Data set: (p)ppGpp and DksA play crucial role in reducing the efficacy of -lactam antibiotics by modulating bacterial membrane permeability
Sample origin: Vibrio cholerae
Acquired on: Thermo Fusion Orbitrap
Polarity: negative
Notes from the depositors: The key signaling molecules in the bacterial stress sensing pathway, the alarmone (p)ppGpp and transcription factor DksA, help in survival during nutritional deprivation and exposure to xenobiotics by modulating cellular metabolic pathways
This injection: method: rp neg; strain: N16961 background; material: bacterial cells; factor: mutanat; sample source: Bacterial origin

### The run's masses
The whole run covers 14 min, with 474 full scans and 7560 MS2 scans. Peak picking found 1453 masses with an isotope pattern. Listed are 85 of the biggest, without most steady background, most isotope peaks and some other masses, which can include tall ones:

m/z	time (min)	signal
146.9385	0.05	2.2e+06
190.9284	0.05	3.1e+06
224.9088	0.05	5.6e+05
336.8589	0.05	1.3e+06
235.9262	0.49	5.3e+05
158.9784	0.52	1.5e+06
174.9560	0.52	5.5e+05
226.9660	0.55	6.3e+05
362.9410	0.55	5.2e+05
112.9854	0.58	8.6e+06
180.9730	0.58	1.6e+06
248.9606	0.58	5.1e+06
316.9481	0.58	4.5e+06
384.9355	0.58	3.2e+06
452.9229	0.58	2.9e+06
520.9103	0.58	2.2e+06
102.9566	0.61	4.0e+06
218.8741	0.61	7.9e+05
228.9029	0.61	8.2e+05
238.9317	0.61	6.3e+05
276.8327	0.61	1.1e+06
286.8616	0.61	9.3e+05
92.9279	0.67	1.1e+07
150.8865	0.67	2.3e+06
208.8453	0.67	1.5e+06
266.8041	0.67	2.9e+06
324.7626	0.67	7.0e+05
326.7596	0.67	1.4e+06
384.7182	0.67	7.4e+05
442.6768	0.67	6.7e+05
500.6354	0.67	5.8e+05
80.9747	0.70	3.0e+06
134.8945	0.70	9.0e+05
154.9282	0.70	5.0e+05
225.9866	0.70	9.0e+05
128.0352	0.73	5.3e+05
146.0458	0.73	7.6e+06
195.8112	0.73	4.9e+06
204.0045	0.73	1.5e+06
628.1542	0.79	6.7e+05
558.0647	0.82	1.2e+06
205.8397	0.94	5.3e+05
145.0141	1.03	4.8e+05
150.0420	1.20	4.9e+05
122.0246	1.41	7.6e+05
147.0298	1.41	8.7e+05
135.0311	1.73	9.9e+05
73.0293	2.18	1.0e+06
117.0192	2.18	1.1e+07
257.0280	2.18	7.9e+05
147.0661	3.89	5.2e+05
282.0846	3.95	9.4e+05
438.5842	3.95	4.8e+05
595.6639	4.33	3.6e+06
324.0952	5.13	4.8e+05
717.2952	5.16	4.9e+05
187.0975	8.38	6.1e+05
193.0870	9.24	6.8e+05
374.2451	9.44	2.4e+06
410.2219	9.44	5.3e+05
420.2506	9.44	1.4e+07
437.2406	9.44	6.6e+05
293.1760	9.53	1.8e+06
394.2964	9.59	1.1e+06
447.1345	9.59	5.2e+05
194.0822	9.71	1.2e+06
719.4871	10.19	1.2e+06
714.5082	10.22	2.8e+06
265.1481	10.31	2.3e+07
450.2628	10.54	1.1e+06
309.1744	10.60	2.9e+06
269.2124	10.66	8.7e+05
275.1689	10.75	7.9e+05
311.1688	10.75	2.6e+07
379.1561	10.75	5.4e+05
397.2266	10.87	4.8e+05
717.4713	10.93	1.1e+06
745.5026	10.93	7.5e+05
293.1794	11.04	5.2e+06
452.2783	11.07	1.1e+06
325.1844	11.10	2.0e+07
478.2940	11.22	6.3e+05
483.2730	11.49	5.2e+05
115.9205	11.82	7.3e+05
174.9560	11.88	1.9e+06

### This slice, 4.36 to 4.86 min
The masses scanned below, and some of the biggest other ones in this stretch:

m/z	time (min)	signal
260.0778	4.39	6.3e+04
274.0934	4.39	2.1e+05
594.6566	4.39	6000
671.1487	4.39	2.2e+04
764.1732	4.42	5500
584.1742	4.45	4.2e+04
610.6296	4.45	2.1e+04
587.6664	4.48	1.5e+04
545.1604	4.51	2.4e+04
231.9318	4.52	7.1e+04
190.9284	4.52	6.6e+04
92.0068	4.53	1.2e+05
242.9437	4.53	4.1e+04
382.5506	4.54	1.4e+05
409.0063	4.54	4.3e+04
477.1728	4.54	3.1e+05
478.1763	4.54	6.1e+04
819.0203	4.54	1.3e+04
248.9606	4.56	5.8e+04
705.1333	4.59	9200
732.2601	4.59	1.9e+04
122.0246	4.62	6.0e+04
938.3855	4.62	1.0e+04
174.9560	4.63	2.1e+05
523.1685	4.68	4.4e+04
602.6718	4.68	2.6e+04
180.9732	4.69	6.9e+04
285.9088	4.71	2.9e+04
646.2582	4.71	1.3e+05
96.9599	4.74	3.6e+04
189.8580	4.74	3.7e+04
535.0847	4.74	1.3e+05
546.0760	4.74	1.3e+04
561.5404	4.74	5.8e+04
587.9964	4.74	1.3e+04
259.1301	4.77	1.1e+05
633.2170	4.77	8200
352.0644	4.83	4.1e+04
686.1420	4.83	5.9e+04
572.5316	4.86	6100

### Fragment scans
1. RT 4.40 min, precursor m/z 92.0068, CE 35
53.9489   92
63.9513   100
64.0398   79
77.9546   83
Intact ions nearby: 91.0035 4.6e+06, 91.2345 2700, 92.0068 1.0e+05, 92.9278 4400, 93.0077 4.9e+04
Reads as inorganic or metal-containing ion.

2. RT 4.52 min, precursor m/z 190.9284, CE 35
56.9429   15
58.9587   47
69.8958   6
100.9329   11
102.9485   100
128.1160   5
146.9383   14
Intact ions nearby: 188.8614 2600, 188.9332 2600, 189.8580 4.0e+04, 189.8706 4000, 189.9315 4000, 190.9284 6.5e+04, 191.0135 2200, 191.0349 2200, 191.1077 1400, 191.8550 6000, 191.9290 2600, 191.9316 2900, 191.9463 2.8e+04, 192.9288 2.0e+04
Reads as inorganic or metal-containing ion.

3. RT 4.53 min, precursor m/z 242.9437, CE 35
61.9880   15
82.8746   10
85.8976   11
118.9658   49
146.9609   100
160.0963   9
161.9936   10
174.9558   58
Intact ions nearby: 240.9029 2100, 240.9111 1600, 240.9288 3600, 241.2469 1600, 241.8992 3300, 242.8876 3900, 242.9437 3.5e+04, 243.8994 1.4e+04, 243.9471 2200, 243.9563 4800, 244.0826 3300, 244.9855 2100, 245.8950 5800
Reads as inorganic or metal-containing ion. This scan alone may not settle the call.

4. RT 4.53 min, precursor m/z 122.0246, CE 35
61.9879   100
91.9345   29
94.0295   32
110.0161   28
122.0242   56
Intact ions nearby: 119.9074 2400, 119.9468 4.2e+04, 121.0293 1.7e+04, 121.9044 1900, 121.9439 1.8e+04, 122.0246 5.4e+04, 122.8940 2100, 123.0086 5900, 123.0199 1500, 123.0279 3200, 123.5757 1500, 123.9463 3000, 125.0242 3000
Best ion formula, uncertain: C6H4NO2-. This scan alone may not settle the call. Much of the strong signal is not assigned to this ion.

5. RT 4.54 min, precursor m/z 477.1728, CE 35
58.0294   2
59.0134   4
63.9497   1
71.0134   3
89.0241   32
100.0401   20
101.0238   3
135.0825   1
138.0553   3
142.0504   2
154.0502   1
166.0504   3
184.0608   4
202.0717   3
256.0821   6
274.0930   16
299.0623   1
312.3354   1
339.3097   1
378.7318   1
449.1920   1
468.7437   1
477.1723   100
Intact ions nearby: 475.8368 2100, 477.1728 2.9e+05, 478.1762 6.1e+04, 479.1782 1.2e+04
[M-H]- of C19H30N2O12; best candidate, uncertain: (NAG)(anNAM)-None, CC(=O)NC1C(OC2C3COC(O3)C(NC(C)=O)C2OC(C)C(=O)O)OC(CO)C(O)C1O.
Possible structures for C19H30N2O12 [M-H]- (probability):
(NAG)(anNAM)-None, CC(=O)NC1C(OC2C3COC(O3)C(NC(C)=O)C2OC(C)C(=O)O)OC(CO)C(O)C1O: 65%
other: 35%
Peak formulas, by exact mass:
58.0294 = C2H4NO-
59.0134 = C2H3O2-
71.0134 = C3H3O2-
89.0241 = C3H5O3-
100.0401 = C4H6NO2-
101.0238 = C4H5O3-
138.0553 = C7H8NO2-
142.0504 = C6H8NO3-
166.0504 = C8H8NO3-
184.0608 = C8H10NO4-
202.0717 = C8H12NO5-
256.0821 = C11H14NO6-
274.0930 = C11H16NO7-
477.1723 = precursor

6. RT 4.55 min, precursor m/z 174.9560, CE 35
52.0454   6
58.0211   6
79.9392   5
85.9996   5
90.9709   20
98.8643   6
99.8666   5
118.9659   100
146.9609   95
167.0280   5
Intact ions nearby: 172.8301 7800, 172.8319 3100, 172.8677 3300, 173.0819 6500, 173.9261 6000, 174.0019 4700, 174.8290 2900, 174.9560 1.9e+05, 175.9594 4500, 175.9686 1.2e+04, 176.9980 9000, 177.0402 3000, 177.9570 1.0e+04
Reads as calcium adduct ion (CaC3H3O6-).

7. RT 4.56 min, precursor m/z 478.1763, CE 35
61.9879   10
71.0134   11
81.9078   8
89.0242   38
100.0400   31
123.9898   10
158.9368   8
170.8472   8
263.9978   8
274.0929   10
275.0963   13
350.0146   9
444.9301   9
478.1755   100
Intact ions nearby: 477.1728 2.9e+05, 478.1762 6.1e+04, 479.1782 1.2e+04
Best ion formula, uncertain: C19H29N2O12-. The selected precursor is its M+1 isotope peak.

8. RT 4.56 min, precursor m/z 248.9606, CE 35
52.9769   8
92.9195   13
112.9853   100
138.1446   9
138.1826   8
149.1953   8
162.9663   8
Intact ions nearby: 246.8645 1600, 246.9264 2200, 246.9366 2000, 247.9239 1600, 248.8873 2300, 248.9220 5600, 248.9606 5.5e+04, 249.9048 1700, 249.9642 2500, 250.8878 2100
Reads as inorganic or metal-containing ion.

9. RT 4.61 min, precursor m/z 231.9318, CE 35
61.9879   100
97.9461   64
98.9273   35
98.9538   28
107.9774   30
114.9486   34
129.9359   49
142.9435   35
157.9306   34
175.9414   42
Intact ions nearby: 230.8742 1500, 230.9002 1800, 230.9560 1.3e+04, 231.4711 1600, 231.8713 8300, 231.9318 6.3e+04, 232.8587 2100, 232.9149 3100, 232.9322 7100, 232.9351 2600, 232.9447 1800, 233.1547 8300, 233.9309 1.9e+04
Reads as inorganic or metal-containing ion.

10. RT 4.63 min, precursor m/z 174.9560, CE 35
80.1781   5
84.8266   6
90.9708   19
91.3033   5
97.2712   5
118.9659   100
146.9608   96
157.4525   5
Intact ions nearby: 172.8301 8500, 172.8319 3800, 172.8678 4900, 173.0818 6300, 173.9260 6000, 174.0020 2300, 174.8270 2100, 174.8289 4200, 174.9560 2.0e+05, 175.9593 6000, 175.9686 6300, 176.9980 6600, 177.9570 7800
Reads as calcium adduct ion (CaC3H3O6-).

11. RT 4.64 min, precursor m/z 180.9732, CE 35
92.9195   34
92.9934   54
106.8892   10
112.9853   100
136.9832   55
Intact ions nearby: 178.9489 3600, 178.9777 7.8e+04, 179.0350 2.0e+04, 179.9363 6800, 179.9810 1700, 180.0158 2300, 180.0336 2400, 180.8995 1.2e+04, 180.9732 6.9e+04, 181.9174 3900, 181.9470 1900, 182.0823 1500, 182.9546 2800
Reads as inorganic or metal-containing ion.

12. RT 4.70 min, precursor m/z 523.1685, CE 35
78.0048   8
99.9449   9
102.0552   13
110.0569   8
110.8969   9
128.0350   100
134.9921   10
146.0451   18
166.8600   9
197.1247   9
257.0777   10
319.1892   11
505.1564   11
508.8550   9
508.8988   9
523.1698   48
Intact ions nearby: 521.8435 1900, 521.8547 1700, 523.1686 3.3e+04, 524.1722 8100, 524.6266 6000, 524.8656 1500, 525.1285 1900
Ion C22H27N4O11-, likely [M-H]- of C22H28N4O11; structure open. This scan alone may not settle the call.
Possible structures for C22H28N4O11 [M-H]- (probability):
Nc1ccc(C(=O)NC(CCC(=O)NC(CCC(=O)NC(CCC(=O)O)C(=O)O)C(=O)O)C(=O)O)cc1: 39%
Nc1ccc(C(=O)NC(CCC(=O)O)C(=O)NC(CCC(=O)O)C(=O)NC(CCC(=O)O)C(=O)O)cc1: 3%
other: 58%
Peak formulas, by exact mass:
102.0552 = C4H8NO2-
128.0350 = C5H6NO3-
146.0451 = C5H8NO4-
197.1247 = C5H17N4O4-
257.0777 = C10H13N2O6-
505.1564 = C22H25N4O10- (H2O lost)
523.1698 = precursor

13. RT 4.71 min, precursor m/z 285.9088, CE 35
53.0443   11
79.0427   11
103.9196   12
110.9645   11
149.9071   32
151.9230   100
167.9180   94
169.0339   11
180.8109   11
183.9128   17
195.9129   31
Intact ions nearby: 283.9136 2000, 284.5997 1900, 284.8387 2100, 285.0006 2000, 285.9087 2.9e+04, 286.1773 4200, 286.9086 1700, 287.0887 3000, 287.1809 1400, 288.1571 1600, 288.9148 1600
Reads as inorganic or metal-containing ion.

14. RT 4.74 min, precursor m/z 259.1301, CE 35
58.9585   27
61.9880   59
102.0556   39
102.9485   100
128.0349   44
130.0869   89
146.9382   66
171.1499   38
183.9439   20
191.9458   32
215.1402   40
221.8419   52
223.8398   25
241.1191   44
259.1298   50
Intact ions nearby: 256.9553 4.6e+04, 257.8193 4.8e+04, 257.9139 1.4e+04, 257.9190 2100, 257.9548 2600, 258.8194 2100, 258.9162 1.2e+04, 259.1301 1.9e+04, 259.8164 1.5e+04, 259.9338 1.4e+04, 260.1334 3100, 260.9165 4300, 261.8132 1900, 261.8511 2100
Composition C11H19N2O5-; not identified further. Likely class: Carboxylic acids and derivatives. The spectrum may be mixed.
Peak formulas, by exact mass:
102.0556 = C4H8NO2-
128.0349 = C5H6NO3-
130.0869 = C6H12NO2-
171.1499 = C9H19N2O- (C2O4 lost)
215.1402 = C10H19N2O3- (CO2 lost)
241.1191 = C11H17N2O4- (H2O lost)
259.1298 = precursor

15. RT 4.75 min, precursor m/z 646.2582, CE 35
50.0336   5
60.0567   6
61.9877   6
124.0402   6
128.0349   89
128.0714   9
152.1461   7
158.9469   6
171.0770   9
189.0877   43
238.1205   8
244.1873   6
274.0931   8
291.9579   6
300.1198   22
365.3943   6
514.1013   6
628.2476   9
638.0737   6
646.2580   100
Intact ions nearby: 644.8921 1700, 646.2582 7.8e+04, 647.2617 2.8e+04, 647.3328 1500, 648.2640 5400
Tentatively CC(=O)NC1C2OCC(O2)C(O)C1OC(C)C(=O)NC(C)C(=O)NC(CCC(=O)NC(CCCC(N)C(=O)O)C(=O)O)C(=O)O or a related isomer (C26H41N5O14, [M-H]-). Likely class: Carboxylic acids and derivatives.
Peak formulas, by exact mass:
124.0402 = C6H6NO2-
128.0349 = C5H6NO3-
128.0714 = C6H10NO2-
171.0770 = C7H11N2O3-
189.0877 = C7H13N2O4-
274.0931 = C11H16NO7-
300.1198 = C12H18N3O6-
628.2476 = C26H38N5O13- (H2O lost)
646.2580 = precursor

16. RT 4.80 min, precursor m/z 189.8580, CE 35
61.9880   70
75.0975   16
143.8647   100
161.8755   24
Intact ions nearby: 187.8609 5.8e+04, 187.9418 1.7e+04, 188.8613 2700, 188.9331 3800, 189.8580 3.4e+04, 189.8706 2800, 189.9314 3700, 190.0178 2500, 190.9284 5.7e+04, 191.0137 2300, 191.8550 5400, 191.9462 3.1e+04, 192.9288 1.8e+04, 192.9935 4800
Reads as inorganic or metal-containing ion. This scan alone may not settle the call.

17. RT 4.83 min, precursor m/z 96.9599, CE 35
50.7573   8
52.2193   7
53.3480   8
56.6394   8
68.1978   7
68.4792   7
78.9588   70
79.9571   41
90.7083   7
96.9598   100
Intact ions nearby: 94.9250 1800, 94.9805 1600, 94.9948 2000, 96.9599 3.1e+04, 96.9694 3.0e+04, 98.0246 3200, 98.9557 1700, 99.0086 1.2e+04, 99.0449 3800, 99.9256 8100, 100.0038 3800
Reads as inorganic or metal-containing ion. This scan alone may not settle the call.

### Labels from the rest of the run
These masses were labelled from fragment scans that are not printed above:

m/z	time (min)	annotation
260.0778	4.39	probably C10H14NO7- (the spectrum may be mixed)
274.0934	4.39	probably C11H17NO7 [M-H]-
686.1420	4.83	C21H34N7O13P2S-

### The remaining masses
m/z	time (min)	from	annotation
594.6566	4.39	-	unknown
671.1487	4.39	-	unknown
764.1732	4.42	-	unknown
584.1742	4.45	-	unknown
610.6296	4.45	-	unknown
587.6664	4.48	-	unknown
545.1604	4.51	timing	probably [M-H+HCOONa]- of the molecule that gives 477.1728 (tentatively (NAG)(anNAM)-None)
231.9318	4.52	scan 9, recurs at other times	probably an inorganic or metal-containing ion (perhaps background, or a peak's tail)
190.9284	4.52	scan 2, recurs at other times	probably an inorganic or metal-containing ion (perhaps background, or a peak's tail)
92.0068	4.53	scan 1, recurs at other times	probably an inorganic or metal-containing ion (perhaps background, or a peak's tail)
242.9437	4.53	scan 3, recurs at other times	probably an inorganic or metal-containing ion (perhaps background, or a peak's tail)
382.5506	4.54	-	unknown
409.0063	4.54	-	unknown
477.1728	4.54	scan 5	tentatively (NAG)(anNAM)-None, C19H30N2O12 [M-H]-
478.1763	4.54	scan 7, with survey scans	probably an isotope peak of 477.1728
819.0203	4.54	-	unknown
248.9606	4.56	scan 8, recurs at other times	probably an inorganic or metal-containing ion (perhaps background, or a peak's tail)
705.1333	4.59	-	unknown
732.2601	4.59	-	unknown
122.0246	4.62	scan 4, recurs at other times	tentatively C6H4NO2- (the spectrum may be mixed) (perhaps background, or a peak's tail)
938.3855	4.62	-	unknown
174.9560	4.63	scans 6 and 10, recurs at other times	probably a calcium adduct ion (perhaps background, or a peak's tail)
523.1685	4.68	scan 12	probably C22H28N4O11 [M-H]-
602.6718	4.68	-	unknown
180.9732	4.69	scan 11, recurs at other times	probably an inorganic or metal-containing ion (perhaps background, or a peak's tail)
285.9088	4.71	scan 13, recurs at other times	probably an inorganic or metal-containing ion (perhaps background, or a peak's tail)
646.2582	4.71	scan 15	tentatively CC(=O)NC1C2OCC(O2)C(O)C1OC(C)C(=O)NC(C)C(=O)NC(CCC(=O)NC(CCCC(N)C(=O)O)C(=O)O)C(=O)O or an isomer, C26H41N5O14 [M-H]-
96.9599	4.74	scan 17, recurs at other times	probably an inorganic or metal-containing ion (perhaps background, or a peak's tail)
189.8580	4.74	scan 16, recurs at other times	probably an inorganic or metal-containing ion (perhaps background, or a peak's tail)
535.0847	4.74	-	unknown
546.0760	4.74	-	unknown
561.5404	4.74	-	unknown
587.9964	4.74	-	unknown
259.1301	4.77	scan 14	C11H19N2O5- (the spectrum may be mixed)
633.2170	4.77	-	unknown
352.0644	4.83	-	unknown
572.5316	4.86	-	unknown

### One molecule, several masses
- At 4.54 min, 2 masses probably come from one molecule, tentatively (NAG)(anNAM)-None (C19H30N2O12): 477.1728 [M-H]- and 545.1604 [M-H+HCOONa]-.